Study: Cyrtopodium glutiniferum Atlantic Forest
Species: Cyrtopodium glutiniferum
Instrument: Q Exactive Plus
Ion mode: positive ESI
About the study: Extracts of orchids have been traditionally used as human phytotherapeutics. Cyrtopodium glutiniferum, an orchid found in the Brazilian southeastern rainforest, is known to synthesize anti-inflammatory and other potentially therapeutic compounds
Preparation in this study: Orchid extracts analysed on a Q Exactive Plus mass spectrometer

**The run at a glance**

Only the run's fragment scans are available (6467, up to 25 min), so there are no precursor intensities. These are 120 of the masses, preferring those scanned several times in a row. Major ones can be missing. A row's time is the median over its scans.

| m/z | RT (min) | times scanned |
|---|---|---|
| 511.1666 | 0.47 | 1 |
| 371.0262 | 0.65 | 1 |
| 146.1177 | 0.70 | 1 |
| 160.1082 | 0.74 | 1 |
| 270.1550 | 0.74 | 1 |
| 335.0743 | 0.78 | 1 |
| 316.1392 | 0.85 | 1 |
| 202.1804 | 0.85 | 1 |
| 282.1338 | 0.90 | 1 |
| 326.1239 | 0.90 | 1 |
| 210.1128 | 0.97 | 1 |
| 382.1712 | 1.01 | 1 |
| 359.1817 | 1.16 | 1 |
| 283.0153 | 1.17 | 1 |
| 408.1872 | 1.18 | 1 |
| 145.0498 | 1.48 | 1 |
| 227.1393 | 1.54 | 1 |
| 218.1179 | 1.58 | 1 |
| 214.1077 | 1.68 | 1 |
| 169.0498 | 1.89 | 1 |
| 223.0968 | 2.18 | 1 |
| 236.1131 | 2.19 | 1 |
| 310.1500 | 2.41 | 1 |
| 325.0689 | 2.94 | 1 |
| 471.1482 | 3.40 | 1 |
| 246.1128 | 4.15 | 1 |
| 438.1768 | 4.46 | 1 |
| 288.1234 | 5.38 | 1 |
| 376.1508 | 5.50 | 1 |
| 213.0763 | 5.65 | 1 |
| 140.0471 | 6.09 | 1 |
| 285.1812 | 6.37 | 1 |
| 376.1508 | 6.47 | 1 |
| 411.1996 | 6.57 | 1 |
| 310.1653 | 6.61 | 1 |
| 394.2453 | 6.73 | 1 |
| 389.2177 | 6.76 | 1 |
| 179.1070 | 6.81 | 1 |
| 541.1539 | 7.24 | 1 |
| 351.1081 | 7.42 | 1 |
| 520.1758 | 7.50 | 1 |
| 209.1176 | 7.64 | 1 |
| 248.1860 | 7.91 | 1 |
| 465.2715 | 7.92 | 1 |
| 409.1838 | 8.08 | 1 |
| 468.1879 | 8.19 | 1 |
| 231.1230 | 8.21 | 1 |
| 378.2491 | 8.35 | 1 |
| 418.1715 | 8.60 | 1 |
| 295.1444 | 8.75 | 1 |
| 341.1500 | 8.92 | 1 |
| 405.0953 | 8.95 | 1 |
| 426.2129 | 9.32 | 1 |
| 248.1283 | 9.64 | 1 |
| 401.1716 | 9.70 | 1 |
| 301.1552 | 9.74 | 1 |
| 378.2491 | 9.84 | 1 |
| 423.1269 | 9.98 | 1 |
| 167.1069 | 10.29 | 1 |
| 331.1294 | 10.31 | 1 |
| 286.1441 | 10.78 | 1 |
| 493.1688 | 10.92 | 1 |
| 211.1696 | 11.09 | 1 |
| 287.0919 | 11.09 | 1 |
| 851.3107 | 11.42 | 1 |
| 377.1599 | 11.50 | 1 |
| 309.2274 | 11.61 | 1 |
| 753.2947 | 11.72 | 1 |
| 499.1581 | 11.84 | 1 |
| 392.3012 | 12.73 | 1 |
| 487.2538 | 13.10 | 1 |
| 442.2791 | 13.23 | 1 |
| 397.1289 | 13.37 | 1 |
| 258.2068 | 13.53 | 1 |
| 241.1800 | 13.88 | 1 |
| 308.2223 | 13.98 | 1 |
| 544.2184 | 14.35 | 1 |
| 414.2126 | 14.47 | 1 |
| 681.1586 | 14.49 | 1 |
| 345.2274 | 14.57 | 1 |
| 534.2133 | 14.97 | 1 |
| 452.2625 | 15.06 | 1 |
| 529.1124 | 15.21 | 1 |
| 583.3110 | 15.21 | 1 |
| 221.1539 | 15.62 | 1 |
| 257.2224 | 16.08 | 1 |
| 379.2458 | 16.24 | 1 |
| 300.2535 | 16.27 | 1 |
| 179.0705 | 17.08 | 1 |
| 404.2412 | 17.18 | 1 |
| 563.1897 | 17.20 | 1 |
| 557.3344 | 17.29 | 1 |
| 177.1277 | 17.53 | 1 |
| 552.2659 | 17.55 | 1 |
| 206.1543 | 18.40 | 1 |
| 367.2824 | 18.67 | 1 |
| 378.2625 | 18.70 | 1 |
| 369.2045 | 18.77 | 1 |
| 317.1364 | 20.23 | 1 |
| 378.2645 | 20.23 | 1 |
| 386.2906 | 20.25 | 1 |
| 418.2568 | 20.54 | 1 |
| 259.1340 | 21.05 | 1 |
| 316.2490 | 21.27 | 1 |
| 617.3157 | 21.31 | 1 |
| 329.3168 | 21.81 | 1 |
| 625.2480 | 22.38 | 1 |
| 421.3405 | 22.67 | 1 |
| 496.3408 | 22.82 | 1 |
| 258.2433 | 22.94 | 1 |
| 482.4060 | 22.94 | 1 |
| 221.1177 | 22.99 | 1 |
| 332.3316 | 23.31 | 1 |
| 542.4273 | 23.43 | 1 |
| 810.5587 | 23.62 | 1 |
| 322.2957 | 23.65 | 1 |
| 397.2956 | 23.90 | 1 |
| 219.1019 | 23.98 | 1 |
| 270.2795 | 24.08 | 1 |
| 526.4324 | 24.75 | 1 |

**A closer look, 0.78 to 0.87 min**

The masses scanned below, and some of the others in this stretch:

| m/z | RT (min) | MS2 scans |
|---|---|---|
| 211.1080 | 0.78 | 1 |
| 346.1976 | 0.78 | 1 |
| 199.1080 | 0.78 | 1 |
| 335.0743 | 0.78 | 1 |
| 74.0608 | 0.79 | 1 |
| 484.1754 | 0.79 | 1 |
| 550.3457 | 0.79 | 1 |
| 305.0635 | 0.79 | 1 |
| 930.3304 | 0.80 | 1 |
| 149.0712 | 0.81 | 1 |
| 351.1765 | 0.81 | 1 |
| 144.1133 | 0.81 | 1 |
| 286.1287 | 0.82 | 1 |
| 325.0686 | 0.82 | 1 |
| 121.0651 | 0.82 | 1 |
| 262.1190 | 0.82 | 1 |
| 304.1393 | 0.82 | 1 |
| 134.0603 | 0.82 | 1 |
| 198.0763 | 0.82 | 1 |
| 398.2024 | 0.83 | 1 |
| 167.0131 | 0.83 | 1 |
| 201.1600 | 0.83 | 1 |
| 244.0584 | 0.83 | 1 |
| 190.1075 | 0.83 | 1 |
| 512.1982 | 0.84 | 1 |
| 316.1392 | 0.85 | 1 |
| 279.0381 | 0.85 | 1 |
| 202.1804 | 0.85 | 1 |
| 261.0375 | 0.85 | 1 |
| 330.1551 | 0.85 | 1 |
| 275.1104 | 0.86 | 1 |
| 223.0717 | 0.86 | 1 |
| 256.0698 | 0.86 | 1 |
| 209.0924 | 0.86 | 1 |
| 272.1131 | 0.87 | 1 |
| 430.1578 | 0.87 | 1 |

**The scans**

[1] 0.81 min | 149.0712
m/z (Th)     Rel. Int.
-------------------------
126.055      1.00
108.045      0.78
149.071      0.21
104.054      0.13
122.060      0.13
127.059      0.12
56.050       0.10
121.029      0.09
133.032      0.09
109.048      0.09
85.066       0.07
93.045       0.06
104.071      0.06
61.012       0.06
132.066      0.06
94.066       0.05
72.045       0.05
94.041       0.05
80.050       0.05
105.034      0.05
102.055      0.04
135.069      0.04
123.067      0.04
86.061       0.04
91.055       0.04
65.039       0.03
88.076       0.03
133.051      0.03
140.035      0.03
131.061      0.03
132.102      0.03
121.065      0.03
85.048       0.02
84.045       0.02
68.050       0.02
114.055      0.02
Ion formula probably C8H9N2O+.

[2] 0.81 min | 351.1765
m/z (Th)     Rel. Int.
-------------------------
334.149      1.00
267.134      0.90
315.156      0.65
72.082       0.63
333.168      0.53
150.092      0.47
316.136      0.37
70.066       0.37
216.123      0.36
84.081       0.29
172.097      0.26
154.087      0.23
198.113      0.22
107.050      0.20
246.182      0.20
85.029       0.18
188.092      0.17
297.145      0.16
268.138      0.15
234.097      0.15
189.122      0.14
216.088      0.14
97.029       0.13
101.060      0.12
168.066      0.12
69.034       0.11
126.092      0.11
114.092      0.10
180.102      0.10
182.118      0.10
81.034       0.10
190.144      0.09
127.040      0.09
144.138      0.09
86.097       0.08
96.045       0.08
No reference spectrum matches. No confident formula. Mass differences fit H2O to 333.168, 2 H2O to 315.156, 3 H2O to 297.145. Small ions: 150.092 C9H12NO+, 127.040 C6H7O3+, 126.092 C7H12NO+, 114.092 C6H12NO+, 107.050 C7H7O+, 101.060 C5H9O2+, 97.029 C5H5O2+, 96.045 C5H6NO+, 86.097 C5H12N+, 85.029 C4H5O2+, 84.081 C5H10N+, 81.034 C5H5O+, 72.082 C4H10N+, 70.066 C4H8N+, 69.034 C4H5O+. Possible markers: 84.081 (lysine or pipecolate immonium), 70.066 (proline immonium).

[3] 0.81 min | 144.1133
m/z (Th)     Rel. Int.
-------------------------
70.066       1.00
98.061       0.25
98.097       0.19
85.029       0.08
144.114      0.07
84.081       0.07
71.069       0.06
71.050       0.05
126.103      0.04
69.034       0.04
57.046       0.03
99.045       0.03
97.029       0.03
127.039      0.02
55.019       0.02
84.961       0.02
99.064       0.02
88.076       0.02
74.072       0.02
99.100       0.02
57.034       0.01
Ion C6H14N3O+, likely [M+H]+ of C6H13N3O; structure open.
Fragment ions: 144.114 C6H14N3O+ precursor; 126.103 C6H12N3+ (loss of H2O); 98.061 C5H8NO+ (loss of CH6N2); 84.081 C5H10N+ (loss of CH4N2O); 71.050 C4H7O+ (loss of C2H7N3); 70.066 C4H8N+ (loss of C2H6N2O)

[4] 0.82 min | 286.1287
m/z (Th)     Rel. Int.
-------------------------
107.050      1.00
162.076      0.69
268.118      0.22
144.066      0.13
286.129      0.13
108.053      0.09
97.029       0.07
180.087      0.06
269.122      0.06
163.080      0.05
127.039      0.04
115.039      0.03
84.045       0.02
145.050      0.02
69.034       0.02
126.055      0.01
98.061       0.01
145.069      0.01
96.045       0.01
Ion C13H20NO6+, likely [M+H]+ of C13H19NO6; structure open.
Fragment ions: 286.129 C13H20NO6+ precursor; 268.118 C13H18NO5+ (loss of H2O); 180.087 C6H14NO5+; 162.076 C6H12NO4+; 144.066 C6H10NO3+; 107.050 C7H7O+; 97.029 C5H5O2+

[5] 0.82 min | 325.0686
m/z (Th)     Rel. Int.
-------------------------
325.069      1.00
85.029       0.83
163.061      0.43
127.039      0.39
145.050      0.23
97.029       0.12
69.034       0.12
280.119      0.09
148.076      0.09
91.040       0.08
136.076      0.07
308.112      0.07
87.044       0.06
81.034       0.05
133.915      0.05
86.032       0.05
Ion C13H18KO7+, likely [M+K]+ of C13H18O7; structure open. This ion alone may not settle the call.
Fragment ions: 325.069 C13H18KO7+ precursor; 163.061 C6H11O5+; 145.050 C6H9O4+; 127.039 C6H7O3+; 97.029 C5H5O2+; 91.040 C3H7O3+; 87.044 C4H7O2+; 85.029 C4H5O2+; 81.034 C5H5O+; 69.034 C4H5O+

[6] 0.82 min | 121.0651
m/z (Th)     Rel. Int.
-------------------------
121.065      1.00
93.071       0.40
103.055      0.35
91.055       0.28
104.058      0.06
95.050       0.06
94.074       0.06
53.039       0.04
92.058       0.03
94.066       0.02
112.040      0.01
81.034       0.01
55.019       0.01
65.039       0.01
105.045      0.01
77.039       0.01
The ion is C8H9O+.
Fragment ions: 121.065 C8H9O+ precursor; 103.055 C8H7+ (loss of H2O); 95.050 C6H7O+ (loss of C2H2); 93.071 C7H9+ (loss of CO); 91.055 C7H7+ (loss of CH2O); 53.039 C4H5+ (loss of C4H4O)

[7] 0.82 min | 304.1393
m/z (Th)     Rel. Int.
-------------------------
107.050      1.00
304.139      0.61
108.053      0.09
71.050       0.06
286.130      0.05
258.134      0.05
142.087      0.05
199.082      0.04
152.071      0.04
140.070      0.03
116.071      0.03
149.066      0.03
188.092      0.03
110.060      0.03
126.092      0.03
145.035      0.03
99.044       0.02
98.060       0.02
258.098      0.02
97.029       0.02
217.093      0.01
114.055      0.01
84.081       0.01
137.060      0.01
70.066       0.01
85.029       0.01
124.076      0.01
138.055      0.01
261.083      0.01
Comes out with scan 5, and together they fit one molecule, C13H18O7, as [M+K]+ there and [M+NH4]+ here. The ion is then C13H22NO7+.
Fragment ions: 304.139 C13H22NO7+ precursor; 286.130 C13H20NO6+ (loss of H2O); 258.134 C12H20NO5+ (loss of CH2O2); 107.050 C7H7O+; 71.050 C4H7O+
Structure candidates for C13H18O7 [M+NH4]+, most likely first: Salicin, OCc1ccccc1OC1OC(CO)C(O)C(O)C1O 0.25; 2-hydroxybenzyl beta-d-glucopyranoside, OCC1OC(OCc2ccccc2O)C(O)C(O)C1O 0.03; OCc1ccccc1OC1C(CO)OC(O)C(O)C1O 0.03; not listed 0.69

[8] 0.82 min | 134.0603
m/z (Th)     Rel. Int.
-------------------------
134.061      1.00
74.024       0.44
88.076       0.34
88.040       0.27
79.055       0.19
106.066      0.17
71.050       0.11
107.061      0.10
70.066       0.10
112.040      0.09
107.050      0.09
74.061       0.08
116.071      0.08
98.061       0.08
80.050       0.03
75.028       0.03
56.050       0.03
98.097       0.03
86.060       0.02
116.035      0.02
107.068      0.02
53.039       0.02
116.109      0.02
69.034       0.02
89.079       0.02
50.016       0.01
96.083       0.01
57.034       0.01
The ion is C8H8NO+.

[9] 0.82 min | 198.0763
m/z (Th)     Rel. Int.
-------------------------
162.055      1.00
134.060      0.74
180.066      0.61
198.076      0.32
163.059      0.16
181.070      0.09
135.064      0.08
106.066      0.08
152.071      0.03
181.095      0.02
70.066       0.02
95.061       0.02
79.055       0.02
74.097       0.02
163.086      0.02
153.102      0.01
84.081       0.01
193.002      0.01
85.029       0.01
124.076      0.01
Ion C9H12NO4+, likely [M+H]+ of C9H11NO4; structure open.
Fragment ions: 198.076 C9H12NO4+ precursor; 180.066 C9H10NO3+ (loss of H2O); 162.055 C9H8NO2+ (loss of 2 H2O); 134.060 C8H8NO+ (loss of CH2O2 + H2O); 106.066 C7H8N+ (loss of C2H4O4)

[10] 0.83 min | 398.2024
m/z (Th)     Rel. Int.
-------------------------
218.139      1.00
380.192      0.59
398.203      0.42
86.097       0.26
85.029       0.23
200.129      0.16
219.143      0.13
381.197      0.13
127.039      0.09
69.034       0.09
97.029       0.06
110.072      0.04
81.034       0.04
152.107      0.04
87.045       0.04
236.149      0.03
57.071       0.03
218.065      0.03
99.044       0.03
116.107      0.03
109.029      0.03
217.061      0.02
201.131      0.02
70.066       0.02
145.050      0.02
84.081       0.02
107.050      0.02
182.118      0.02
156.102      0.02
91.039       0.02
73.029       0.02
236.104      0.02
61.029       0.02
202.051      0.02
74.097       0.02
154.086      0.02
The ion is C16H32NO10+. Likely class: Organooxygen compounds.
Fragment ions: 398.203 C16H32NO10+ precursor; 380.192 C16H30NO9+ (loss of H2O); 218.139 C10H20NO4+; 200.129 C10H18NO3+; 127.039 C6H7O3+; 97.029 C5H5O2+; 86.097 C5H12N+; 85.029 C4H5O2+; 81.034 C5H5O+; 69.034 C4H5O+

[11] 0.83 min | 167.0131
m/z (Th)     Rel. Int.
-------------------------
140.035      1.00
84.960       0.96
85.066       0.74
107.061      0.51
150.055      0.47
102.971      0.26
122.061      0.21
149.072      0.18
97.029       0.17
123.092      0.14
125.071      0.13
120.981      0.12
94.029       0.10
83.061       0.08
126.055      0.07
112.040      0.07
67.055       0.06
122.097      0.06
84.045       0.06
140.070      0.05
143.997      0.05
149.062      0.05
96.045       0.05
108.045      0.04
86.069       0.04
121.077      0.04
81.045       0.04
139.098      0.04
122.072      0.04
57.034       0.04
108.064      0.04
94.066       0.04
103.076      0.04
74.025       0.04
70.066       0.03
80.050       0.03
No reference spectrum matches. No confident formula. Small ions: 94.029 C5H4NO+.

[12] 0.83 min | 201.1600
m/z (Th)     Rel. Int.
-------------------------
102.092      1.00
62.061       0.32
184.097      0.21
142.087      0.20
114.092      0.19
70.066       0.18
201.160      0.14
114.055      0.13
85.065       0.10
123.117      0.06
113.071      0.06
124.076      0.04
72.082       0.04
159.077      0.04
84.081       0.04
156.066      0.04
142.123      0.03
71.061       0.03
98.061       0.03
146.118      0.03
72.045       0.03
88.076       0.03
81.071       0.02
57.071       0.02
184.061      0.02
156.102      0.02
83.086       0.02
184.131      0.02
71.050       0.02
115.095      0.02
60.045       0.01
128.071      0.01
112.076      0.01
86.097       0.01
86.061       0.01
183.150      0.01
The ion is C10H21N2O2+.
Fragment ions: 201.160 C10H21N2O2+ precursor; 142.087 C7H12NO2+ (loss of C3H9N); 124.076 C7H10NO+; 123.117 C9H15+ (loss of CH6N2O2); 114.092 C6H12NO+ (loss of C4H9NO); 114.055 C5H8NO2+ (loss of C5H13N); 113.071 C5H9N2O+ (loss of C5H12O); 102.092 C5H12NO+ (loss of C5H9NO); 85.065 C5H9O+; 72.082 C4H10N+; 70.066 C4H8N+; 62.061 C2H8NO+

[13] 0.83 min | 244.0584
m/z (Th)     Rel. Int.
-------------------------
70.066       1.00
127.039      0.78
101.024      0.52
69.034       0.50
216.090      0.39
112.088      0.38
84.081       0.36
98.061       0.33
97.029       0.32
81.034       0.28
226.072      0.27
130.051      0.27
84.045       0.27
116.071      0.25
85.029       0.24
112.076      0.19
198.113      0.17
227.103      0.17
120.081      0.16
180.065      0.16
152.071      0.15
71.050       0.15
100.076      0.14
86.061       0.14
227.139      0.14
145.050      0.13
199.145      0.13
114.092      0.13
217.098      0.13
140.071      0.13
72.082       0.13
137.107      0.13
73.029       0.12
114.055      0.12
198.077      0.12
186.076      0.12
Ion formula probably C8H15KNO5+. This ion alone may not settle the call.
Fragment ions: 186.076 C8H12NO4+; 152.071 C8H10NO2+; 145.050 C6H9O4+ (loss of C2H6KNO); 140.071 C7H10NO2+; 130.051 C5H8NO3+; 127.039 C6H7O3+; 120.081 C8H10N+; 116.071 C5H10NO2+; 114.092 C6H12NO+; 114.055 C5H8NO2+; 112.076 C6H10NO+; 101.024 C4H5O3+; 100.076 C5H10NO+; 98.061 C5H8NO+; 97.029 C5H5O2+; 86.061 C4H8NO+; 85.029 C4H5O2+; 84.081 C5H10N+; 84.045 C4H6NO+; 81.034 C5H5O+; 73.029 C3H5O2+; 72.082 C4H10N+; 71.050 C4H7O+; 70.066 C4H8N+; 69.034 C4H5O+

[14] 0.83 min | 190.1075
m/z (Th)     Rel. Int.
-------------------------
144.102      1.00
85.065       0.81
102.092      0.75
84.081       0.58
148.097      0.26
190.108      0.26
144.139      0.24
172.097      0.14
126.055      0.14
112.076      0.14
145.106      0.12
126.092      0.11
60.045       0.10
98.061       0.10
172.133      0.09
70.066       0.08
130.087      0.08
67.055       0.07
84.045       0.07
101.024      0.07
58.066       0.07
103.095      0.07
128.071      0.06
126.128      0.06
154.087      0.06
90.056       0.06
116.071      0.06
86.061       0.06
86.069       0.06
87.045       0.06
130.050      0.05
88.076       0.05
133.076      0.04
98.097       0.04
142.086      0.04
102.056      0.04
The ion is C8H16NO4+.
Fragment ions: 190.108 C8H16NO4+ precursor; 172.097 C8H14NO3+ (loss of H2O); 154.087 C8H12NO2+ (loss of 2 H2O); 148.097 C6H14NO3+ (loss of C2H2O); 144.102 C7H14NO2+ (loss of CH2O2); 130.087 C6H12NO2+ (loss of C2H4O2); 130.050 C5H8NO3+ (loss of C3H8O); 128.071 C6H10NO2+ (loss of C2H6O2); 126.092 C7H12NO+ (loss of CH2O2 + H2O); 126.055 C6H8NO2+; 116.071 C5H10NO2+ (loss of C3H6O2); 112.076 C6H10NO+ (loss of C2H6O3); 102.092 C5H12NO+ (loss of C3H4O3); 101.024 C4H5O3+ (loss of C4H11NO); 98.061 C5H8NO+ (loss of C3H8O3); 90.056 C3H8NO2+; 88.076 C4H10NO+; 87.045 C4H7O2+; 86.061 C4H8NO+; 85.065 C5H9O+; 84.081 C5H10N+; 84.045 C4H6NO+; 70.066 C4H8N+; 67.055 C5H7+; 60.045 C2H6NO+; 58.066 C3H8N+

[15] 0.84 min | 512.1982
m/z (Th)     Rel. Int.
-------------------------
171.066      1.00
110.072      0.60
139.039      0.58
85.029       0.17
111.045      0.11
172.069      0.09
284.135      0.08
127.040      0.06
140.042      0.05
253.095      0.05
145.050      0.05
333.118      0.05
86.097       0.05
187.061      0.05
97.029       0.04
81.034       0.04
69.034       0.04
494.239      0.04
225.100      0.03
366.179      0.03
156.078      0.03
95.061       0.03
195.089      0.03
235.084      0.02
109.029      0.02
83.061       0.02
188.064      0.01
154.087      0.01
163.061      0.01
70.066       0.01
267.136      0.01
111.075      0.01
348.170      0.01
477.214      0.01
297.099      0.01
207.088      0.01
Tentatively COc1cc(OC2OC(CO)C(O)C(O)C2O)cc(OC)c1OC1OC(CO)C(O)C(O)C1O or a related isomer (C20H30O14, [M+NH4]+).
Fragment ions: 284.135 C10H22NO8+; 187.061 C8H11O5+; 171.066 C8H11O4+; 145.050 C6H9O4+; 139.039 C7H7O3+; 127.040 C6H7O3+; 111.045 C6H7O2+; 97.029 C5H5O2+; 85.029 C4H5O2+

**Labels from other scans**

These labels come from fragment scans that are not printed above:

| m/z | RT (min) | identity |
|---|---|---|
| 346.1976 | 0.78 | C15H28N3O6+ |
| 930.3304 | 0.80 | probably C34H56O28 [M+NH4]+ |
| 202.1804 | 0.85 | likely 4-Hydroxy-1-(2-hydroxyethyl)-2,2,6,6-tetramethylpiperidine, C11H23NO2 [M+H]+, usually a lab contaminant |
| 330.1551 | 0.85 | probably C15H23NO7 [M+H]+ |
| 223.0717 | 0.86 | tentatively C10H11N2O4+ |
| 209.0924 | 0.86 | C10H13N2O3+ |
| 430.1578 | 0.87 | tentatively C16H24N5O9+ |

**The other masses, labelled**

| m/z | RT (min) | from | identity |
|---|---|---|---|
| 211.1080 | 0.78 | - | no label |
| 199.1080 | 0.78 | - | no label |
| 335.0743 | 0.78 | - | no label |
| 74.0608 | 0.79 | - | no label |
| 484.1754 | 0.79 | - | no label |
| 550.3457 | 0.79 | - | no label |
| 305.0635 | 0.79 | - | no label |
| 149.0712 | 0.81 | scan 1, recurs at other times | tentatively C8H9N2O+ (perhaps background, or a peak's tail) |
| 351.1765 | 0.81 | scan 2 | no label |
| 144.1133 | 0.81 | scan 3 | probably C6H13N3O [M+H]+ |
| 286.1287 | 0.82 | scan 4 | probably C13H19NO6 [M+H]+ |
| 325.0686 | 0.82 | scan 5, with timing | probably [M+K]+ of the molecule that gives 304.1393 (C13H18O7) |
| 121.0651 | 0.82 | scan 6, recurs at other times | C8H9O+ (perhaps background, or a peak's tail) |
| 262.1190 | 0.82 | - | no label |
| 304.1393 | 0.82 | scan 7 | probably C13H18O7 [M+NH4]+ |
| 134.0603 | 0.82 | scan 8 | probably C8H8NO+ |
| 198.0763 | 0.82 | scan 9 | probably C9H11NO4 [M+H]+ |
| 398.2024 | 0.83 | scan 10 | C16H32NO10+ |
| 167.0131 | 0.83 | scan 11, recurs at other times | no label (perhaps background, or a peak's tail) |
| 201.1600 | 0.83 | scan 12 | C10H21N2O2+ |
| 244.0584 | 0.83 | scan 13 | tentatively C8H15KNO5+ |
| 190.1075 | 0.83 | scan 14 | C8H16NO4+ |
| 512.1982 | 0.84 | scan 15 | tentatively COc1cc(OC2OC(CO)C(O)C(O)C2O)cc(OC)c1OC1OC(CO)C(O)C(O)C1O or an isomer, C20H30O14 [M+NH4]+ |
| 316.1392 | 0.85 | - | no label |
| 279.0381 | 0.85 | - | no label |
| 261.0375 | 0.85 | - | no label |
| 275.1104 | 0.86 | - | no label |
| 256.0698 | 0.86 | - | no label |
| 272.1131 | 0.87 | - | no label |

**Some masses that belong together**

- At 0.82 min, 2 masses probably come from one molecule, C13H18O7: 304.1393 [M+NH4]+ and 325.0686 [M+K]+.